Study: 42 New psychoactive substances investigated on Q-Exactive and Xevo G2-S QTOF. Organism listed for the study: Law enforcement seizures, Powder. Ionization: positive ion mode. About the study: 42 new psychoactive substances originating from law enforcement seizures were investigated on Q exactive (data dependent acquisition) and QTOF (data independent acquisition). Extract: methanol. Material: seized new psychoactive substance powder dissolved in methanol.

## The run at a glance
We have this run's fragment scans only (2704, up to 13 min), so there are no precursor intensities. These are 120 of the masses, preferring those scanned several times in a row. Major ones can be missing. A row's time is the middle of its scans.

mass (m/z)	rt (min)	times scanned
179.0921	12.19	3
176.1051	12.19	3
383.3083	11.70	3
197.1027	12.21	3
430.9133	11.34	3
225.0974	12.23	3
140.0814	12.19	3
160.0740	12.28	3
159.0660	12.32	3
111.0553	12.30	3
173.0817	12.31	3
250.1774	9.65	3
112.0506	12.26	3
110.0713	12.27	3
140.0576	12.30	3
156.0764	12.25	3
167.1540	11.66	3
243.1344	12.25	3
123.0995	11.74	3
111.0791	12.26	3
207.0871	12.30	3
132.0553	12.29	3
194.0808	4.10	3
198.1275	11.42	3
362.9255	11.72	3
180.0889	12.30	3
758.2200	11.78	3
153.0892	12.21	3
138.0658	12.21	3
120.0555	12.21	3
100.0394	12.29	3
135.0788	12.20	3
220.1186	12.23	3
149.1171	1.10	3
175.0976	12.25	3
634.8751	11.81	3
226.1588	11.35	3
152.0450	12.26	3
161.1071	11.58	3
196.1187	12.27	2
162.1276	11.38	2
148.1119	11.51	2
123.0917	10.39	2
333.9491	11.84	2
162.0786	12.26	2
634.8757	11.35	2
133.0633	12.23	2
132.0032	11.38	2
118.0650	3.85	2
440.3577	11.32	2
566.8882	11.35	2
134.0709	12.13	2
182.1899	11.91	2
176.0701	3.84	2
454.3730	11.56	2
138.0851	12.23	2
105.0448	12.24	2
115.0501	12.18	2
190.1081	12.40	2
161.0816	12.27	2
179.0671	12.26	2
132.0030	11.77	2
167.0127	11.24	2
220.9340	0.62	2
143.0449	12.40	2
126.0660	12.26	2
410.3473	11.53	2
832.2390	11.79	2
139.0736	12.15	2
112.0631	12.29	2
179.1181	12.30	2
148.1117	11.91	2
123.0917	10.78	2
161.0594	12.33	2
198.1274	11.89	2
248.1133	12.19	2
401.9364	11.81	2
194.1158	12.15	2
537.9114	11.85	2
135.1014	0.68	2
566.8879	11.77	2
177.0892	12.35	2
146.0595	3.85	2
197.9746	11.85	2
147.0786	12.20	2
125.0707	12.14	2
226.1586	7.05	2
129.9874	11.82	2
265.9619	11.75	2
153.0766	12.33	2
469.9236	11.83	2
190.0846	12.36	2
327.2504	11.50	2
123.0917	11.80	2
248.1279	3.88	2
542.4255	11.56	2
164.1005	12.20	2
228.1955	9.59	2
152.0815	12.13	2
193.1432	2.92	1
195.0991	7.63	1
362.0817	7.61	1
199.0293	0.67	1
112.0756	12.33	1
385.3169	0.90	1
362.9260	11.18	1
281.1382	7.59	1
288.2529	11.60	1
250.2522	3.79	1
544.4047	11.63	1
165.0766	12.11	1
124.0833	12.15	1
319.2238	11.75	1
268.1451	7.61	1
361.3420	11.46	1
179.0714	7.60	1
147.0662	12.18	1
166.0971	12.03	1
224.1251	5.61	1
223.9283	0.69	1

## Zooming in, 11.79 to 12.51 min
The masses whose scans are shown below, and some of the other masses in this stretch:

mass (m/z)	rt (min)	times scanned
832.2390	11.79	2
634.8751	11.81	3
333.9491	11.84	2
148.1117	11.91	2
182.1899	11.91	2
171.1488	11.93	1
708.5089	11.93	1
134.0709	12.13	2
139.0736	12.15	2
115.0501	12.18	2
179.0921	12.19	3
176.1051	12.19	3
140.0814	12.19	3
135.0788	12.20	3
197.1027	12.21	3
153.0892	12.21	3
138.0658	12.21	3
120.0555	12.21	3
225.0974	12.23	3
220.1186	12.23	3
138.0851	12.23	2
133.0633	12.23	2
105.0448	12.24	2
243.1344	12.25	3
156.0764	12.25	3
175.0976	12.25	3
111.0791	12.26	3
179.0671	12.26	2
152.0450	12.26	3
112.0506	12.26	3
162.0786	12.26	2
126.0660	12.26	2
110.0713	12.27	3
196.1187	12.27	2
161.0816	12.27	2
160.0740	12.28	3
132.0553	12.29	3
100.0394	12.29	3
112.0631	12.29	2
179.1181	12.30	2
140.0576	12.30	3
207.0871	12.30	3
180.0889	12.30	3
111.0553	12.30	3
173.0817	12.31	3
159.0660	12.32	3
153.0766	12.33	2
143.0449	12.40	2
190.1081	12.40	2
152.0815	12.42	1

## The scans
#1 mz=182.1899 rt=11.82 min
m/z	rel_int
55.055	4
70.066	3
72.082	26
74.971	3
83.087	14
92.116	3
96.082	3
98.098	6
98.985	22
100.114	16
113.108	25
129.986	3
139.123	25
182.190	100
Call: Composition C12H24N+; not identified further.

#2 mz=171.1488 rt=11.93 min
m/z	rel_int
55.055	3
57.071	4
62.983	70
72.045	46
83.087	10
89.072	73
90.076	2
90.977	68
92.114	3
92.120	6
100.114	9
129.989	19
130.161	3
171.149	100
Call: Composition C9H19N2O+; not identified further. A better scan would help confirm this.

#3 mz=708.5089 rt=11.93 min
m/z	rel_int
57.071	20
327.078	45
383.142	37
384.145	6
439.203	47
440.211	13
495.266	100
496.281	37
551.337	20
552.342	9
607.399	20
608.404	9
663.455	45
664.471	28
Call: Mass differences fit C2H7N to 663.455. Small ions: 57.071 C4H9+.

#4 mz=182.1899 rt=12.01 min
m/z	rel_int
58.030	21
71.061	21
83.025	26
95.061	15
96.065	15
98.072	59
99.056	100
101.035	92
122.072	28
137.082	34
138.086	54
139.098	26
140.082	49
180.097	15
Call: Best ion formula, uncertain: C12H24N+. Much of the strong signal is not assigned to this ion.

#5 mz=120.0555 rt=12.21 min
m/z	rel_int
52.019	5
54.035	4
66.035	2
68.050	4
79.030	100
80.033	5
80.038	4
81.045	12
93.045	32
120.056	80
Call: Composition C6H6N3+; not identified further.
Peak assignments: m/z 52.019 C3H2N+ (loss of C3H4N2); m/z 54.035 C3H4N+ (loss of C3H2N2); m/z 79.030 C4H3N2+ (loss of C2H3N); m/z 81.045 C4H5N2+ (loss of C2HN); m/z 93.045 C5H5N2+ (loss of HCN); m/z 120.056 C6H6N3+ (precursor)

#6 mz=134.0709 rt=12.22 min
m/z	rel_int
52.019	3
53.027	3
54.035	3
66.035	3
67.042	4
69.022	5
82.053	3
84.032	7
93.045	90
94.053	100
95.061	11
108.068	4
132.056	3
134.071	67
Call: Composition C7H8N3+; not identified further.
Peak assignments: m/z 93.045 C5H5N2+ (loss of C2H3N); m/z 95.061 C5H7N2+ (loss of C2HN); m/z 134.071 C7H8N3+ (precursor)

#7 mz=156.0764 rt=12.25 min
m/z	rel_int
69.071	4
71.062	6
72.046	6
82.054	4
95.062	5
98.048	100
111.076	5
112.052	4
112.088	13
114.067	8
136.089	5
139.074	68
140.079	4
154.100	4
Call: Ion C6H10N3O2+, likely [M+H]+ of C6H9N3O2; structure open.
Peak assignments: m/z 71.062 C3H7N2+ (loss of C3H3NO2); m/z 72.046 C3H6NO+ (loss of C3H4N2O); m/z 95.062 C5H7N2+ (loss of CH3NO2); m/z 112.088 C5H10N3+ (loss of CO2); m/z 114.067 C4H8N3O+ (loss of C2H2O)

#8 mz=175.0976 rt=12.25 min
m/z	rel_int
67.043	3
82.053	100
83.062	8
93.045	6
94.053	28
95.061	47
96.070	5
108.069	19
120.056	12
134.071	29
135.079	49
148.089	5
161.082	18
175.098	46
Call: Best ion formula, uncertain: C9H11N4+.
Peak assignments: m/z 83.062 C4H7N2+ (loss of C5H4N2); m/z 93.045 C5H5N2+ (loss of C4H6N2); m/z 95.061 C5H7N2+ (loss of C4H4N2); m/z 120.056 C6H6N3+ (loss of C3H5N); m/z 134.071 C7H8N3+ (loss of C2H3N); m/z 148.089 C8H10N3+ (loss of HCN); m/z 161.082 C8H9N4+ (loss of CH2); m/z 175.098 C9H11N4+ (precursor)

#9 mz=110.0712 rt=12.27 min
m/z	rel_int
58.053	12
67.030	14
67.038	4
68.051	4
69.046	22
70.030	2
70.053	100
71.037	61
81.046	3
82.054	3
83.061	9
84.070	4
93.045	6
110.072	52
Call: Ion C5H8N3+, likely [M+H]+ of C5H7N3; structure open.
Peak assignments: m/z 67.030 C3H3N2+ (loss of C2H5N); m/z 69.046 C3H5N2+ (loss of C2H3N); m/z 83.061 C4H7N2+ (loss of HCN); m/z 93.045 C5H5N2+ (loss of NH3); m/z 110.072 C5H8N3+ (precursor)

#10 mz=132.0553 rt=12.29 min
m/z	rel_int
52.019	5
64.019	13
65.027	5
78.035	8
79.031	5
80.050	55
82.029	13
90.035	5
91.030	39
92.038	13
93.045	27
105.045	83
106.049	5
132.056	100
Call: Composition C7H6N3+; not identified further.
Peak assignments: m/z 52.019 C3H2N+ (loss of C4H4N2); m/z 64.019 C4H2N+ (loss of C3H4N2); m/z 78.035 C5H4N+ (loss of C2H2N2); m/z 79.031 C4H3N2+ (loss of C3H3N); m/z 90.035 C6H4N+ (loss of CH2N2); m/z 91.030 C5H3N2+ (loss of C2H3N); m/z 93.045 C5H5N2+ (loss of C2HN); m/z 105.045 C6H5N2+ (loss of HCN); m/z 132.056 C7H6N3+ (precursor)

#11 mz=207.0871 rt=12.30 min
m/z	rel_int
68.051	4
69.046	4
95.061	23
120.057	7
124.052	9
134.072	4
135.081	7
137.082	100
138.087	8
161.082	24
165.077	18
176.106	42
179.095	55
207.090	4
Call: Composition C9H11N4O2+; not identified further.
Peak assignments: m/z 68.051 C4H6N+ (loss of C5H5N3O2); m/z 95.061 C5H7N2+ (loss of C4H4N2O2); m/z 124.052 C5H6N3O+ (loss of C4H5NO); m/z 137.082 C6H9N4+ (loss of C3H2O2); m/z 161.082 C8H9N4+ (loss of CH2O2); m/z 165.077 C7H9N4O+ (loss of C2H2O); m/z 207.090 C9H11N4O2+ (precursor)

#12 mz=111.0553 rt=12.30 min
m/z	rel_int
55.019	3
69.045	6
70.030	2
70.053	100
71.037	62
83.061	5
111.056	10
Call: Composition C5H7N2O+; not identified further.
Peak assignments: m/z 69.045 C3H5N2+ (loss of C2H2O); m/z 83.061 C4H7N2+ (loss of CO); m/z 111.056 C5H7N2O+ (precursor)

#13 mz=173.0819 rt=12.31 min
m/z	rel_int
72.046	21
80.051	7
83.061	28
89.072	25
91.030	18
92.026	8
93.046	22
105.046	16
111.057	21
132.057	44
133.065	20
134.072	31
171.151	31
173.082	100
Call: Composition C9H9N4+; not identified further. Another ion of the same compound would help confirm this.
Peak assignments: m/z 80.051 C5H6N+ (loss of C4H3N3); m/z 91.030 C5H3N2+ (loss of C4H6N2); m/z 92.026 C4H2N3+ (loss of C5H7N); m/z 93.046 C5H5N2+ (loss of C4H4N2); m/z 105.046 C6H5N2+ (loss of C3H4N2); m/z 132.057 C7H6N3+ (loss of C2H3N); m/z 134.072 C7H8N3+ (loss of C2HN); m/z 173.082 C9H9N4+ (precursor)

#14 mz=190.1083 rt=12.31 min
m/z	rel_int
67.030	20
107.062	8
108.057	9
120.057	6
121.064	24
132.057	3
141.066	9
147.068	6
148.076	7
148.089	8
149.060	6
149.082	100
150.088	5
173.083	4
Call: Best ion formula, uncertain: C9H12N5+.
Peak assignments: m/z 67.030 C3H3N2+ (loss of C6H9N3); m/z 107.062 C6H7N2+ (loss of C3H5N3); m/z 108.057 C5H6N3+ (loss of C4H6N2); m/z 120.057 C6H6N3+ (loss of C3H6N2); m/z 147.068 C7H7N4+ (loss of C2H5N); m/z 148.089 C8H10N3+ (loss of CH2N2); m/z 149.082 C7H9N4+ (loss of C2H3N)

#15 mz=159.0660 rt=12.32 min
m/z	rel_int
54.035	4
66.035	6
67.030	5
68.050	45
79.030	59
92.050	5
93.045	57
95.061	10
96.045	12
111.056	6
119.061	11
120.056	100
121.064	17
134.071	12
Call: Best ion formula, uncertain: C8H7N4+. Another ion of the same compound would help confirm this.
Peak assignments: m/z 54.035 C3H4N+ (loss of C5H3N3); m/z 66.035 C4H4N+ (loss of C4H3N3); m/z 67.030 C3H3N2+ (loss of C5H4N2); m/z 79.030 C4H3N2+ (loss of C4H4N2); m/z 92.050 C6H6N+ (loss of C2HN3); m/z 93.045 C5H5N2+ (loss of C3H2N2); m/z 119.061 C7H7N2+ (loss of CN2); m/z 120.056 C6H6N3+ (loss of C2HN)

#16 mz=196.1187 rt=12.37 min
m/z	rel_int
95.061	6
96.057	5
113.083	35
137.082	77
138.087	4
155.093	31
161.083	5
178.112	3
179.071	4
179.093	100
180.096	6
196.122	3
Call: Composition C8H14N5O+; not identified further.
Peak assignments: m/z 95.061 C5H7N2+ (loss of C3H7N3O); m/z 113.083 C4H9N4+ (loss of C4H5NO); m/z 137.082 C6H9N4+ (loss of C2H5NO); m/z 155.093 C6H11N4O+ (loss of C2H3N); m/z 161.083 C8H9N4+ (loss of H2O + NH3); m/z 179.093 C8H11N4O+ (loss of NH3); m/z 196.122 C8H14N5O+ (precursor)

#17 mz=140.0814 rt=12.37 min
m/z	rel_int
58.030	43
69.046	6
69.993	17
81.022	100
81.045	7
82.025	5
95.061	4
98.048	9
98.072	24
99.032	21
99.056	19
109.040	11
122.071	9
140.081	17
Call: Ion C6H10N3O+, likely [M+H]+ of C6H9N3O; structure open.
Peak assignments: m/z 58.030 C2H4NO+ (loss of C4H6N2); m/z 69.046 C3H5N2+ (loss of C3H5NO); m/z 81.045 C4H5N2+ (loss of C2H5NO); m/z 95.061 C5H7N2+ (loss of CH3NO); m/z 98.072 C4H8N3+ (loss of C2H2O); m/z 99.056 C4H7N2O+ (loss of C2H3N); m/z 109.040 C5H5N2O+ (loss of CH5N); m/z 122.071 C6H8N3+ (loss of H2O); m/z 140.081 C6H10N3O+ (precursor)

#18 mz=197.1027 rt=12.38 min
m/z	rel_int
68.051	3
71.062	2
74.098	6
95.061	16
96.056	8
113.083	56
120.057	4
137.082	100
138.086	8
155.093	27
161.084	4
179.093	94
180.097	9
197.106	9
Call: Ion C8H13N4O2+, likely [M+H]+ of C8H12N4O2; structure open.
Peak assignments: m/z 95.061 C5H7N2+ (loss of C3H6N2O2); m/z 96.056 C4H6N3+ (loss of C4H7NO2); m/z 113.083 C4H9N4+ (loss of C4H4O2); m/z 137.082 C6H9N4+ (loss of C2H4O2); m/z 155.093 C6H11N4O+ (loss of C2H2O); m/z 161.084 C8H9N4+ (loss of 2 H2O); m/z 179.093 C8H11N4O+ (loss of H2O); m/z 197.106 C8H13N4O2+ (precursor)

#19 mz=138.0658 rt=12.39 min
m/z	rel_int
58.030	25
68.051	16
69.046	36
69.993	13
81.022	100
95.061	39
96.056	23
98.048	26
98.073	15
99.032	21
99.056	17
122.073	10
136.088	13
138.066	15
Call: Composition C6H8N3O+; not identified further.
Peak assignments: m/z 58.030 C2H4NO+ (loss of C4H4N2); m/z 68.051 C4H6N+ (loss of C2H2N2O); m/z 69.046 C3H5N2+ (loss of C3H3NO); m/z 95.061 C5H7N2+ (loss of HNCO); m/z 96.056 C4H6N3+ (loss of C2H2O); m/z 99.056 C4H7N2O+ (loss of C2HN); m/z 138.066 C6H8N3O+ (precursor)

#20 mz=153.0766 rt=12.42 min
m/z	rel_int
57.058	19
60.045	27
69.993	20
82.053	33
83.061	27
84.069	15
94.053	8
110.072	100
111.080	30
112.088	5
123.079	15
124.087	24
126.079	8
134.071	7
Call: Composition C6H9N4O+; not identified further. Another ion of the same compound would help confirm this.
Peak assignments: m/z 60.045 C2H6NO+ (loss of C4H3N3); m/z 83.061 C4H7N2+ (loss of C2H2N2O); m/z 110.072 C5H8N3+ (loss of HNCO)

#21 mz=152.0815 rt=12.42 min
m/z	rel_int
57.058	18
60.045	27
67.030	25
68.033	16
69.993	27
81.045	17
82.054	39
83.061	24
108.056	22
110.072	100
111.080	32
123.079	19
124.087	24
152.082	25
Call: Best ion formula, uncertain: C7H10N3O+.
Peak assignments: m/z 60.045 C2H6NO+ (loss of C5H4N2); m/z 67.030 C3H3N2+ (loss of C4H7NO); m/z 81.045 C4H5N2+ (loss of C3H5NO); m/z 83.061 C4H7N2+ (loss of C3H3NO); m/z 108.056 C5H6N3+ (loss of C2H4O); m/z 110.072 C5H8N3+ (loss of C2H2O); m/z 124.087 C6H10N3+ (loss of CO); m/z 152.082 C7H10N3O+ (precursor)

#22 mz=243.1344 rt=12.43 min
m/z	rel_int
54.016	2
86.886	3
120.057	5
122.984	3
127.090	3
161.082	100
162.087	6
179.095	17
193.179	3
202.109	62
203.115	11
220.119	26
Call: Composition C12H15N6+; not identified further. Another ion of the same compound would help confirm this.
Peak assignments: m/z 120.057 C6H6N3+ (loss of C6H9N3); m/z 161.082 C8H9N4+ (loss of C4H6N2); m/z 202.109 C10H12N5+ (loss of C2H3N)

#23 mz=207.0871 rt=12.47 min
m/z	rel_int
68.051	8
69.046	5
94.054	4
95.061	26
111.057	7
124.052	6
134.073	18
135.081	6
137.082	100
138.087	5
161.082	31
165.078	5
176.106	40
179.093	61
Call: Composition C9H11N4O2+; not identified further.
Peak assignments: m/z 68.051 C4H6N+ (loss of C5H5N3O2); m/z 69.046 C3H5N2+ (loss of C6H6N2O2); m/z 95.061 C5H7N2+ (loss of C4H4N2O2); m/z 111.057 C5H7N2O+ (loss of C4H4N2O); m/z 124.052 C5H6N3O+ (loss of C4H5NO); m/z 137.082 C6H9N4+ (loss of C3H2O2); m/z 161.082 C8H9N4+ (loss of CH2O2); m/z 165.078 C7H9N4O+ (loss of C2H2O); m/z 179.093 C8H11N4O+ (loss of CO)

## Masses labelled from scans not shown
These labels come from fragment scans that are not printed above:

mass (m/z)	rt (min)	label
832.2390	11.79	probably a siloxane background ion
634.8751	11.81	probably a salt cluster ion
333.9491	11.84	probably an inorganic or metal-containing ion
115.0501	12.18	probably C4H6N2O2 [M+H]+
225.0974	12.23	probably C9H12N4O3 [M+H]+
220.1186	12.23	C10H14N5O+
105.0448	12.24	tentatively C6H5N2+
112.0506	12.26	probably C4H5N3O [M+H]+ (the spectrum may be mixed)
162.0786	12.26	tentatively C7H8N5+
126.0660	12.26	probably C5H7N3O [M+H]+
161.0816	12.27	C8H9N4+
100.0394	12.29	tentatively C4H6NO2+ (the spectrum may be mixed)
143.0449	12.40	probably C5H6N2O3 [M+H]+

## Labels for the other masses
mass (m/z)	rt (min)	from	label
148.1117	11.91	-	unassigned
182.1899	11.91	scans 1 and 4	probably C12H24N+
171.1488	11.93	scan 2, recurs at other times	probably C9H19N2O+ (perhaps background, or a peak's tail)
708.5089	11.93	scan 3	unassigned
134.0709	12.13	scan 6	C7H8N3+
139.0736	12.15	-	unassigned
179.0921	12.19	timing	probably [M+H-H2O]+ of the molecule that gives 197.1027 (C8H12N4O2)
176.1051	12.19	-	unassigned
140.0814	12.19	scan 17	probably C6H9N3O [M+H]+
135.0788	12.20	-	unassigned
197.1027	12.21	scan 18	probably C8H12N4O2 [M+H]+
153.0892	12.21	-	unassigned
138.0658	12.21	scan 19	C6H8N3O+
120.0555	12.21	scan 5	C6H6N3+
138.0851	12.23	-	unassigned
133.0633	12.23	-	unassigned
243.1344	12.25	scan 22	probably C12H15N6+
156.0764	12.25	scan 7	probably C6H9N3O2 [M+H]+
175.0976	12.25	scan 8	tentatively C9H11N4+
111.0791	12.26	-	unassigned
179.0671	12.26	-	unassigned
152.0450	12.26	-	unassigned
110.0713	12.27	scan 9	probably C5H7N3 [M+H]+
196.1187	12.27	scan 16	C8H14N5O+
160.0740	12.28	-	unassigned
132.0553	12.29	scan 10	C7H6N3+
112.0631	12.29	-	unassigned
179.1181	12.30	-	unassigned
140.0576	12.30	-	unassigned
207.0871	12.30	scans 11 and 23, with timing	probably [M+H-H2O]+ of the molecule that gives 225.0974 (C9H12N4O3)
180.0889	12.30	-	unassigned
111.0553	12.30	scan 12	C5H7N2O+
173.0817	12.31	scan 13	probably C9H9N4+
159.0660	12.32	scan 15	tentatively C8H7N4+
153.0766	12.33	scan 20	probably C6H9N4O+
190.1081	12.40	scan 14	tentatively C9H12N5+
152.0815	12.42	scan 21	tentatively C7H10N3O+

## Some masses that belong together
- At 12.21 min, 2 masses probably come from one molecule, C8H12N4O2: 197.1027 [M+H]+ and 179.0921 [M+H-H2O]+.
- At 12.23 min, 2 masses probably come from one molecule, C9H12N4O3: 225.0974 [M+H]+ and 207.0871 [M+H-H2O]+.